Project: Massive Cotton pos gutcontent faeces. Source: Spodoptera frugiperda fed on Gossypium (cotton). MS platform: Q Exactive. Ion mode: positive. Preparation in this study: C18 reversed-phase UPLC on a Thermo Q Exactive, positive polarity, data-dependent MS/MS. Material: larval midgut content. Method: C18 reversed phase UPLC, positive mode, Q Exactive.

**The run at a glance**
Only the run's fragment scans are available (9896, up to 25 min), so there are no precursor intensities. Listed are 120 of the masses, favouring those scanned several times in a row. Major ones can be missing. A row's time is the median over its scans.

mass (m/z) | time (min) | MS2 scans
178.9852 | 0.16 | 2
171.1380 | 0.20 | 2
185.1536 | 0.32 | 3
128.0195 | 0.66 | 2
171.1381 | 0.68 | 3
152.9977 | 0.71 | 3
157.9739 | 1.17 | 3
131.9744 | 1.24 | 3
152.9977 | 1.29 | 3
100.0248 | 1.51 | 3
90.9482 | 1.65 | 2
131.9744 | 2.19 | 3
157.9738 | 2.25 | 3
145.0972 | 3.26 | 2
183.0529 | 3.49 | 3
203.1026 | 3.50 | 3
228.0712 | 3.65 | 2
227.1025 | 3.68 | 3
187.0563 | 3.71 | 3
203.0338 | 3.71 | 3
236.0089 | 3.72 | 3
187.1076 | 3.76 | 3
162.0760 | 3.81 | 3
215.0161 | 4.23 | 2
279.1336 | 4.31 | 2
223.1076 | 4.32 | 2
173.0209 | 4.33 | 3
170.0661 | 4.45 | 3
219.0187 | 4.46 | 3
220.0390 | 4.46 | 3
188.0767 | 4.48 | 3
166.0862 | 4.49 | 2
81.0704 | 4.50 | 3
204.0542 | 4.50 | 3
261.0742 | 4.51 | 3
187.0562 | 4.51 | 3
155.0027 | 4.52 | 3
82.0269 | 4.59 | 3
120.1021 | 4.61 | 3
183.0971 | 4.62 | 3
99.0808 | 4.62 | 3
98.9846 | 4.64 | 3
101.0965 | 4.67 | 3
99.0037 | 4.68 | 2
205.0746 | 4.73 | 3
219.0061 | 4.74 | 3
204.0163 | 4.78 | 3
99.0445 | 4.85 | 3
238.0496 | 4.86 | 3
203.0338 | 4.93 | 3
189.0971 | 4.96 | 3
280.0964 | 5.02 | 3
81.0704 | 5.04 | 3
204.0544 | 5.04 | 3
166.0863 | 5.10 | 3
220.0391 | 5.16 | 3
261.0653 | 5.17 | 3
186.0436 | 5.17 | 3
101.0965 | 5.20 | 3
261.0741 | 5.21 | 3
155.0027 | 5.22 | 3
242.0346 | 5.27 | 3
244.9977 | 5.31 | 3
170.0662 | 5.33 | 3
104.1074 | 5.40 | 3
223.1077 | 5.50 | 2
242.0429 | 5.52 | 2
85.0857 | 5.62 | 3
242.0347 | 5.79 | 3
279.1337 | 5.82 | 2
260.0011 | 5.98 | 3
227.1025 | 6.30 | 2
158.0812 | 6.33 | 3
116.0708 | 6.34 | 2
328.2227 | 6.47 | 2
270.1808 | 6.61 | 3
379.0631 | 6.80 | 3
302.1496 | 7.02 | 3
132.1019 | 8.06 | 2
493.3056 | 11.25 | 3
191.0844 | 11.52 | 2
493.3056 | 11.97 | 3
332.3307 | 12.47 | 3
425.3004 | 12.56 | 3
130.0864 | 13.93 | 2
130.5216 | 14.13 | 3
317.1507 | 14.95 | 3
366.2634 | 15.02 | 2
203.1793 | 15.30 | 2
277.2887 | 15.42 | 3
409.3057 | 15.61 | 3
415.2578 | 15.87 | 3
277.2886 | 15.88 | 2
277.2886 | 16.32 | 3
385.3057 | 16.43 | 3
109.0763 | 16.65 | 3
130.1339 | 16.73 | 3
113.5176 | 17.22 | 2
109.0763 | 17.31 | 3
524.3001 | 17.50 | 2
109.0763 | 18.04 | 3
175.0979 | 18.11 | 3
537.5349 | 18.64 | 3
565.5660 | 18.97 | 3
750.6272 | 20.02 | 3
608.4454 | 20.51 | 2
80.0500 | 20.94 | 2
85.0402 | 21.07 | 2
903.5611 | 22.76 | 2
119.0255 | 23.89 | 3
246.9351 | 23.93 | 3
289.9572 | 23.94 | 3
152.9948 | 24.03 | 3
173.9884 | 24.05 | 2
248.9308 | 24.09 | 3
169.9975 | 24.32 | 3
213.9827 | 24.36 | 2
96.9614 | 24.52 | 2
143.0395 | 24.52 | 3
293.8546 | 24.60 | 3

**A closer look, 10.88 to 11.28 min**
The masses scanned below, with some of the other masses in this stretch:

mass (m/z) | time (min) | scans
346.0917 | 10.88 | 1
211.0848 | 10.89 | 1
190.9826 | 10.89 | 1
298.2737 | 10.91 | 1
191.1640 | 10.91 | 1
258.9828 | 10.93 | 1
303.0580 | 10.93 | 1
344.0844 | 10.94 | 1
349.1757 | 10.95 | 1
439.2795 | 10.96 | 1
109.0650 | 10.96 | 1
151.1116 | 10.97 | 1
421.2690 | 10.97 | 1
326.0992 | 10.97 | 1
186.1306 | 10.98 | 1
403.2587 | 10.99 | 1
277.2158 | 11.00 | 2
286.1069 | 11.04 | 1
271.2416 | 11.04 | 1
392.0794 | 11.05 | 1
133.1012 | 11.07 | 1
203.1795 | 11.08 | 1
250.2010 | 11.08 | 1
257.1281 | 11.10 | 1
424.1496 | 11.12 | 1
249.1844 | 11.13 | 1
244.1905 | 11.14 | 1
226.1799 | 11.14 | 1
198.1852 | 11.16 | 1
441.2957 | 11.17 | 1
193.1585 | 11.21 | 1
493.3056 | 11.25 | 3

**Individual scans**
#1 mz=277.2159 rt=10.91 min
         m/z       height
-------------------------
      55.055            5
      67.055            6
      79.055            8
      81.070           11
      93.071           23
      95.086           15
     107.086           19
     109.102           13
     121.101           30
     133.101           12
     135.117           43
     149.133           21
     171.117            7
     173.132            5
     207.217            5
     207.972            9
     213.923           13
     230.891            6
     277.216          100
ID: Composition C18H29O2+; not identified further. Likely class: Fatty Acyls.
Peak assignments: 55.055 C4H7+; 67.055 C5H7+; 79.055 C6H7+ loss of C12H22O2; 81.070 C6H9+ loss of C12H20O2; 93.071 C7H9+ loss of C11H20O2; 95.086 C7H11+ loss of C11H18O2; 107.086 C8H11+ loss of C10H18O2; 109.102 C8H13+ loss of C10H16O2; 121.101 C9H13+ loss of C9H16O2; 133.101 C10H13+ loss of C8H16O2; 135.117 C10H15+ loss of C8H14O2; 149.133 C11H17+ loss of C7H12O2; 173.132 C13H17+ loss of C5H12O2; 277.216 C18H29O2+ (precursor)

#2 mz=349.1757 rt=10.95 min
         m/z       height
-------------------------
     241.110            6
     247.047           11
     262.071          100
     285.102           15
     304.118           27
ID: Ion formula probably C18H25N2O5+.
Peak assignments: 247.047 C12H9NO5+•; 262.071 C13H12NO5+ loss of C5H13N; 304.118 C16H18NO5+ loss of C2H7N

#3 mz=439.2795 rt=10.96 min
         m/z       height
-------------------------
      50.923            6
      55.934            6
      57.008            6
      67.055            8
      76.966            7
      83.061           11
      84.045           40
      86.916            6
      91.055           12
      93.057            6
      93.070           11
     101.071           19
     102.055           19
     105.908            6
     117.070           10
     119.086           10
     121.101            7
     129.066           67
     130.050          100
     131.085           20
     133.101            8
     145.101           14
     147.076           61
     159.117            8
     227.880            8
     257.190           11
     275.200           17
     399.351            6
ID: Composition C23H39N2O6+; not identified further. Likely class: Carboxylic acids and derivatives.
Peak assignments: 67.055 C5H7+; 83.061 C4H7N2+; 84.045 C4H6NO+; 91.055 C7H7+; 93.070 C7H9+; 101.071 C4H9N2O+; 102.055 C4H8NO2+; 117.070 C9H9+; 119.086 C9H11+; 121.101 C9H13+; 129.066 C5H9N2O2+; 130.050 C5H8NO3+; 131.085 C10H11+; 133.101 C10H13+; 145.101 C11H13+; 147.076 C5H11N2O3+; 159.117 C12H15+; 257.190 C18H25O+ loss of C5H14N2O5

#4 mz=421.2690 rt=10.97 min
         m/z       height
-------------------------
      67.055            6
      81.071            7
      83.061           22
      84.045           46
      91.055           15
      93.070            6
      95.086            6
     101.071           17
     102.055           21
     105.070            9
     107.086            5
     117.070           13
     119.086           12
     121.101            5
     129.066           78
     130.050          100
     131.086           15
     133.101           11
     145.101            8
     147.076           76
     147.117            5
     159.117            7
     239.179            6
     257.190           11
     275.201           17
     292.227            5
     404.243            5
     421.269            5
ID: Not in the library, but it fragments like FA 18:3 amide of glutamine offset by +13.9793 = +O -H2. So [M+H]+ of C23H36N2O5. Likely change: CH2 oxidized to a carbonyl. The scaffold is a hypothesis.
Peak assignments: 81.071 C6H9+; 83.061 C4H7N2+; 84.045 C4H6NO+; 91.055 C7H7+; 93.070 C7H9+; 95.086 C7H11+; 101.071 C4H9N2O+; 102.055 C4H8NO2+; 105.070 C8H9+; 107.086 C8H11+; 117.070 C9H9+; 119.086 C9H11+; 121.101 C9H13+; 129.066 C5H9N2O2+; 130.050 C5H8NO3+; 131.086 C10H11+; 133.101 C10H13+; 145.101 C11H13+; 147.076 C5H11N2O3+; 147.117 C11H15+; 159.117 C12H15+; 257.190 C18H25O+ loss of C5H12N2O4; 275.201 C18H27O2+ loss of C5H10N2O3; 421.269 C23H37N2O5+ (precursor)

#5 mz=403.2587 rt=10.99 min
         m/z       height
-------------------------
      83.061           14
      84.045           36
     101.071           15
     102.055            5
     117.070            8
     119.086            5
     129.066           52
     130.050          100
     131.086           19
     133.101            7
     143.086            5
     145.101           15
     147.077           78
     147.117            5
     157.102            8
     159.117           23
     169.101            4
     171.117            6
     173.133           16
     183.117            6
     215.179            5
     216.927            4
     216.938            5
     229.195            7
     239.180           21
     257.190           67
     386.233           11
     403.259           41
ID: Comes out with scan 4, and the two masses fit one molecule, C23H36N2O5, as [M+H]+ there and [M+H-H2O]+ here. So this ion is probably C23H35N2O4+.
Peak assignments: 83.061 C4H7N2+; 84.045 C4H6NO+; 101.071 C4H9N2O+; 102.055 C4H8NO2+; 129.066 C5H9N2O2+; 130.050 C5H8NO3+; 131.086 C10H11+; 133.101 C10H13+; 143.086 C11H11+; 145.101 C11H13+; 147.077 C5H11N2O3+; 147.117 C11H15+; 157.102 C12H13+; 159.117 C12H15+; 169.101 C13H13+; 171.117 C13H15+; 173.133 C13H17+; 183.117 C14H15+; 239.180 C18H23+ loss of C5H12N2O4; 257.190 C18H25O+ loss of C5H10N2O3; 386.233 C23H32NO4+ loss of NH3; 403.259 C23H35N2O4+ (precursor)

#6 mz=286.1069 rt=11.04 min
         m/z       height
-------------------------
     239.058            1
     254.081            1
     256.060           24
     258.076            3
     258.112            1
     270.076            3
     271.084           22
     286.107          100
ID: Likely formula C16H15NO4 ([M+H]+, ion C16H16NO4+).
Possible structures for C16H15NO4 [M+H]+ (probability): COc1cc2oc(=O)c3c(c2c2nc(C)oc12)CCCC3 10%; something else 90%
Peak assignments: 254.081 C15H12NO3+ loss of CH4O; 256.060 C14H10NO4+ loss of C2H6; 258.076 C14H12NO4+ loss of C2H4; 270.076 C15H12NO4+ loss of CH4; 271.084 C15H13NO4+•; 286.107 C16H16NO4+ (precursor)

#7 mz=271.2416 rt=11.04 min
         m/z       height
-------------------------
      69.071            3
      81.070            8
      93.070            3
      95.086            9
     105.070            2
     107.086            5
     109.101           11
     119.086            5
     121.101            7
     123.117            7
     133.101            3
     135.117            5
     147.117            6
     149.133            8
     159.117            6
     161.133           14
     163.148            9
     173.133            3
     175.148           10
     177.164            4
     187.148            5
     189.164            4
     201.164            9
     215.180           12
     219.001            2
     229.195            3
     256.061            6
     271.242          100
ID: Composition C20H31+; not identified further.
Peak assignments: 69.071 C5H9+; 81.070 C6H9+ loss of C14H22; 93.070 C7H9+ loss of C13H22; 95.086 C7H11+ loss of C13H20; 105.070 C8H9+ loss of C12H22; 107.086 C8H11+ loss of C12H20; 109.101 C8H13+ loss of C12H18; 119.086 C9H11+ loss of C11H20; 121.101 C9H13+ loss of C11H18; 123.117 C9H15+ loss of C11H16; 133.101 C10H13+ loss of C10H18; 135.117 C10H15+ loss of C10H16; 147.117 C11H15+ loss of C9H16; 149.133 C11H17+ loss of C9H14; 159.117 C12H15+ loss of C8H16; 161.133 C12H17+ loss of C8H14; 163.148 C12H19+ loss of C8H12; 173.133 C13H17+ loss of C7H14; 175.148 C13H19+ loss of C7H12; 177.164 C13H21+ loss of C7H10; 187.148 C14H19+ loss of C6H12; 189.164 C14H21+ loss of C6H10; 201.164 C15H21+ loss of C5H10; 215.180 C16H23+ loss of C4H8; 229.195 C17H25+ loss of C3H6; 271.242 C20H31+ (precursor)

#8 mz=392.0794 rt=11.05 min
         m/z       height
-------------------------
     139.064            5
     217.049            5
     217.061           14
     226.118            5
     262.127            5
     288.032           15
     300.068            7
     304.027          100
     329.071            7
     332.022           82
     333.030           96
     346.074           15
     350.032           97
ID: Mass differences fit C3H6 to 350.032, CH2O2 to 346.074. Tentative formulas, best first: C21H15ClN3O3+, score 0.67. If C21H15ClN3O3+: peaks explained: 350.032 C18H9ClN3O3+, 346.074 C20H13ClN3O+, 217.061 C11H9N2O3+.

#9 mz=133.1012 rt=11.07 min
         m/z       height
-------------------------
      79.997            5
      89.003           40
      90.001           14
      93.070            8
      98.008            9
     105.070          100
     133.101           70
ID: Composition C10H13+; not identified further.
Peak assignments: 93.070 C7H9+ loss of C3H4; 105.070 C8H9+ loss of C2H4; 133.101 C10H13+ (precursor)

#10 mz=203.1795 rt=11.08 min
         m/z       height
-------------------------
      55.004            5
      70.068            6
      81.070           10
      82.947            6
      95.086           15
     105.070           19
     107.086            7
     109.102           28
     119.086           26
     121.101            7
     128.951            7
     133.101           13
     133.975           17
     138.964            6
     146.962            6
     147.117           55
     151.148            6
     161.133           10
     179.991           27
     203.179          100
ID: Composition C15H23+; not identified further.
Peak assignments: 81.070 C6H9+ loss of C9H14; 95.086 C7H11+ loss of C8H12; 105.070 C8H9+ loss of C7H14; 107.086 C8H11+ loss of C7H12; 109.102 C8H13+ loss of C7H10; 119.086 C9H11+ loss of C6H12; 121.101 C9H13+ loss of C6H10; 133.101 C10H13+ loss of C5H10; 147.117 C11H15+ loss of C4H8; 151.148 C11H19+ loss of C4H4; 161.133 C12H17+ loss of C3H6; 203.179 C15H23+ (precursor)

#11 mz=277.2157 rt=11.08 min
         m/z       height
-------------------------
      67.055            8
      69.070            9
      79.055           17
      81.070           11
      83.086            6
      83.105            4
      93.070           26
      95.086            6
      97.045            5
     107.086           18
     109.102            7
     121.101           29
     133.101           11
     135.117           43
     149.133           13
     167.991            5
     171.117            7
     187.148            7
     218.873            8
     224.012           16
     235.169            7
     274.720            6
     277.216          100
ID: Composition C18H29O2+; not identified further. Likely class: Fatty Acyls.
Peak assignments: 67.055 C5H7+; 69.070 C5H9+; 79.055 C6H7+ loss of C12H22O2; 81.070 C6H9+ loss of C12H20O2; 83.086 C6H11+ loss of C12H18O2; 93.070 C7H9+ loss of C11H20O2; 95.086 C7H11+ loss of C11H18O2; 107.086 C8H11+ loss of C10H18O2; 109.102 C8H13+ loss of C10H16O2; 121.101 C9H13+ loss of C9H16O2; 133.101 C10H13+ loss of C8H16O2; 135.117 C10H15+ loss of C8H14O2; 149.133 C11H17+ loss of C7H12O2; 187.148 C14H19+ loss of C4H10O2; 235.169 C15H23O2+ loss of C3H6; 277.216 C18H29O2+ (precursor)

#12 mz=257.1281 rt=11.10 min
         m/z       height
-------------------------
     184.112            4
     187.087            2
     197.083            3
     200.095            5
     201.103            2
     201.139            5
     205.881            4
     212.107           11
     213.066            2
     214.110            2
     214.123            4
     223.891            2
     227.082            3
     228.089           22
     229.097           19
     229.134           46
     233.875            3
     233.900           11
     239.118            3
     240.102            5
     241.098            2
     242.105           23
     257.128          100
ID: Composition C15H17N2O2+; not identified further.
Peak assignments: 184.112 C13H14N+ loss of C2H3NO2; 187.087 C11H11N2O+ loss of C4H6O; 200.095 C12H12N2O+•; 201.103 C12H13N2O+ loss of C3H4O; 201.139 C13H17N2+ loss of C2O2; 212.107 C14H14NO+ loss of CH3NO; 213.066 C12H9N2O2+ loss of C3H8; 214.123 C14H16NO+ loss of HNCO; 227.082 C13H11N2O2+ loss of C2H6; 228.089 C13H12N2O2+•; 229.097 C13H13N2O2+ loss of C2H4; 229.134 C14H17N2O+ loss of CO; 239.118 C15H15N2O+ loss of H2O; 240.102 C15H14NO2+ loss of NH3; 241.098 C14H13N2O2+ loss of CH4; 242.105 C14H14N2O2+•; 257.128 C15H17N2O2+ (precursor)

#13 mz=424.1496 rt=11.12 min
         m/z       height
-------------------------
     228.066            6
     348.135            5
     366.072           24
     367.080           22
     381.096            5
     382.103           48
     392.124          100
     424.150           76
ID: Mass differences fit CH4O to 392.124, C3H6 to 382.103. Tentative formulas, best first: C22H22N3O6+, score 0.68. Top candidate: [M+H]+ of C22H21N3O6. If C22H22N3O6+: peaks explained: 392.124 C21H18N3O5+, 382.103 C19H16N3O6+, 366.072 C18H12N3O6+, 348.135 C20H18N3O3+, 228.066 C13H10NO3+.

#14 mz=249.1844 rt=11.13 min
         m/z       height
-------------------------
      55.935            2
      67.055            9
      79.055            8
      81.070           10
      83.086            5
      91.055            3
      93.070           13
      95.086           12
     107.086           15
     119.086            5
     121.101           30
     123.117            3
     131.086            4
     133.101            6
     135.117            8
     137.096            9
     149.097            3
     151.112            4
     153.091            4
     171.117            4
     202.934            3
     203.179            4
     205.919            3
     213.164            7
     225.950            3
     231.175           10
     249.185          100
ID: Composition C16H25O2+; not identified further.
Peak assignments: 67.055 C5H7+ loss of C11H18O2; 79.055 C6H7+ loss of C10H18O2; 81.070 C6H9+ loss of C10H16O2; 83.086 C6H11+ loss of C10H14O2; 91.055 C7H7+ loss of C9H18O2; 93.070 C7H9+ loss of C9H16O2; 95.086 C7H11+ loss of C9H14O2; 107.086 C8H11+ loss of C8H14O2; 119.086 C9H11+ loss of C7H14O2; 121.101 C9H13+ loss of C7H12O2; 123.117 C9H15+ loss of C7H10O2; 131.086 C10H11+ loss of C6H14O2; 133.101 C10H13+ loss of C6H12O2; 135.117 C10H15+ loss of C6H10O2; 137.096 C9H13O+ loss of C7H12O; 149.097 C10H13O+ loss of C6H12O; 151.112 C10H15O+ loss of C6H10O; 153.091 C9H13O2+ loss of C7H12; 171.117 C13H15+; 203.179 C15H23+ loss of CH2O2; 213.164 C16H21+ loss of 2 H2O; 231.175 C16H23O+ loss of H2O; 249.185 C16H25O2+ (precursor)

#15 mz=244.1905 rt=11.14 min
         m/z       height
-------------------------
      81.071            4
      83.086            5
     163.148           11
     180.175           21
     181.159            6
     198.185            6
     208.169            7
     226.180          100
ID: Likely formula C13H25NO3 ([M+H]+, ion C13H26NO3+). Likely class: Fatty Acyls.
Possible structures for C13H25NO3 [M+H]+ (probability): 13-amino-13-oxotridecanoic acid, NC(=O)CCCCCCCCCCCC(=O)O (in silico) 21%; something else 79%
Peak assignments: 81.071 C6H9+ loss of C7H17NO3; 83.086 C6H11+ loss of C7H15NO3; 163.148 C12H19+; 180.175 C12H22N+ loss of CH2O2 + H2O; 181.159 C12H21O+ loss of CH5NO2; 198.185 C12H24NO+ loss of CH2O2; 208.169 C13H22NO+ loss of 2 H2O; 226.180 C13H24NO2+ loss of H2O

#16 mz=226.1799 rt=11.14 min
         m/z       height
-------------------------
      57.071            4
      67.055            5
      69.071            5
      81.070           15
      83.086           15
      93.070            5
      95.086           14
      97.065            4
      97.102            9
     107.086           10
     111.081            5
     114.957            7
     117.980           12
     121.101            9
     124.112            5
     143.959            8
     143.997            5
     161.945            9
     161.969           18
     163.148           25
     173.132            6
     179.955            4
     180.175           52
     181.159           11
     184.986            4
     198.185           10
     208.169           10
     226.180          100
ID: Elutes with scan 15, and the two masses fit one molecule, C13H25NO3, as [M+H]+ there and [M+H-H2O]+ here. The ion is then C13H24NO2+.
Peak assignments: 57.071 C4H9+ loss of C9H15NO2; 67.055 C5H7+ loss of C8H17NO2; 69.071 C5H9+ loss of C8H15NO2; 81.070 C6H9+ loss of C7H15NO2; 83.086 C6H11+ loss of C7H13NO2; 93.070 C7H9+ loss of C6H15NO2; 95.086 C7H11+ loss of C6H13NO2; 97.065 C6H9O+ loss of C7H15NO; 97.102 C7H13+ loss of C6H11NO2; 107.086 C8H11+ loss of C5H13NO2; 111.081 C7H11O+ loss of C6H13NO; 121.101 C9H13+ loss of C4H11NO2; 124.112 C8H14N+ loss of C5H10O2; 163.148 C12H19+ loss of CH5NO2; 173.132 C13H17+ loss of 2 H2O + NH3; 180.175 C12H22N+ loss of CH2O2; 181.159 C12H21O+ loss of CH3NO; 198.185 C12H24NO+ loss of CO; 208.169 C13H22NO+ loss of H2O; 226.180 C13H24NO2+ (precursor)

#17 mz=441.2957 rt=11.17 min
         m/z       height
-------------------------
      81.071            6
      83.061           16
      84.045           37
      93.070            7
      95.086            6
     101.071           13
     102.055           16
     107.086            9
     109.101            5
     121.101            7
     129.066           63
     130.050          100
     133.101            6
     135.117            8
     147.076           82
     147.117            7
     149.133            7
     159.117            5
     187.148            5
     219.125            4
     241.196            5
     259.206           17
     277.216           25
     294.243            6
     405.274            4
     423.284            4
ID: Likely formula C23H40N2O6 ([M+H]+, ion C23H41N2O6+). Likely class: Carboxylic acids and derivatives.
Peak assignments: 81.071 C6H9+; 83.061 C4H7N2+; 84.045 C4H6NO+; 93.070 C7H9+; 95.086 C7H11+; 101.071 C4H9N2O+; 102.055 C4H8NO2+; 107.086 C8H11+; 109.101 C8H13+; 121.101 C9H13+; 129.066 C5H9N2O2+; 130.050 C5H8NO3+; 133.101 C10H13+; 135.117 C10H15+; 147.076 C5H11N2O3+; 147.117 C11H15+; 149.133 C11H17+; 159.117 C12H15+; 187.148 C14H19+; 241.196 C18H25+; 259.206 C18H27O+ loss of C5H14N2O5; 277.216 C18H29O2+ loss of C5H12N2O4; 294.243 C18H32NO2+ loss of C5H9NO4

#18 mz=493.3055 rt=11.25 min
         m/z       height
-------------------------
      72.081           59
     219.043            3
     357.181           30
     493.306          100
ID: Ion formula probably C30H41N2O4+. A better scan would help confirm this.
Peak assignments: 72.081 C4H10N+; 357.181 C20H25N2O4+ loss of C10H16; 493.306 C30H41N2O4+ (precursor)

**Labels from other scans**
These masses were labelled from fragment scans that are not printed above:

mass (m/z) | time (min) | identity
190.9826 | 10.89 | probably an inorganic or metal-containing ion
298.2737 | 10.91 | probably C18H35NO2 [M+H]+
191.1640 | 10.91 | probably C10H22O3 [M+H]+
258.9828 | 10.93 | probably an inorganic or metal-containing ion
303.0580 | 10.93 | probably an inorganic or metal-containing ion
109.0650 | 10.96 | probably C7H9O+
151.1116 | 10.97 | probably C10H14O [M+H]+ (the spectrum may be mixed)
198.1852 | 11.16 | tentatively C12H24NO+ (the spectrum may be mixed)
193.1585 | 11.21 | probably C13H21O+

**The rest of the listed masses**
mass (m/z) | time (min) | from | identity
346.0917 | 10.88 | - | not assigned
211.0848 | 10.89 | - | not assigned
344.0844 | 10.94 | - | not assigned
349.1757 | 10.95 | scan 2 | tentatively C18H25N2O5+
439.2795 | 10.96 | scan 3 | C23H39N2O6+
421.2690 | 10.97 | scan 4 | probably C23H36N2O5 [M+H]+
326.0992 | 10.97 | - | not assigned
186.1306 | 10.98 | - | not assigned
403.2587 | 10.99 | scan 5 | C23H35N2O4+
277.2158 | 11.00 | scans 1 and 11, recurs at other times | C18H29O2+ (perhaps background, or a peak's tail)
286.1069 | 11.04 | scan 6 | probably C16H15NO4 [M+H]+
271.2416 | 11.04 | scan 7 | C20H31+
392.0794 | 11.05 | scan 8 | not assigned
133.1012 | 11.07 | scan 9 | C10H13+
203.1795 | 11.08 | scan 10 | C15H23+
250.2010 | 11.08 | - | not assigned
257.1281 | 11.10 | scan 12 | C15H17N2O2+
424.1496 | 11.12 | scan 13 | not assigned
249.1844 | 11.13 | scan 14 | C16H25O2+
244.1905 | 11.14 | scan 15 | probably C13H25NO3 [M+H]+
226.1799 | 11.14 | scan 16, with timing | probably [M+H-H2O]+ of the molecule that gives 244.1905 (C13H25NO3)
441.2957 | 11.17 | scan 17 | probably C23H40N2O6 [M+H]+
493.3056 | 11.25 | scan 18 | tentatively C30H41N2O4+

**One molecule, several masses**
- At 11.14 min, 2 masses probably come from one molecule, C13H25NO3: 244.1905 [M+H]+ and 226.1799 [M+H-H2O]+.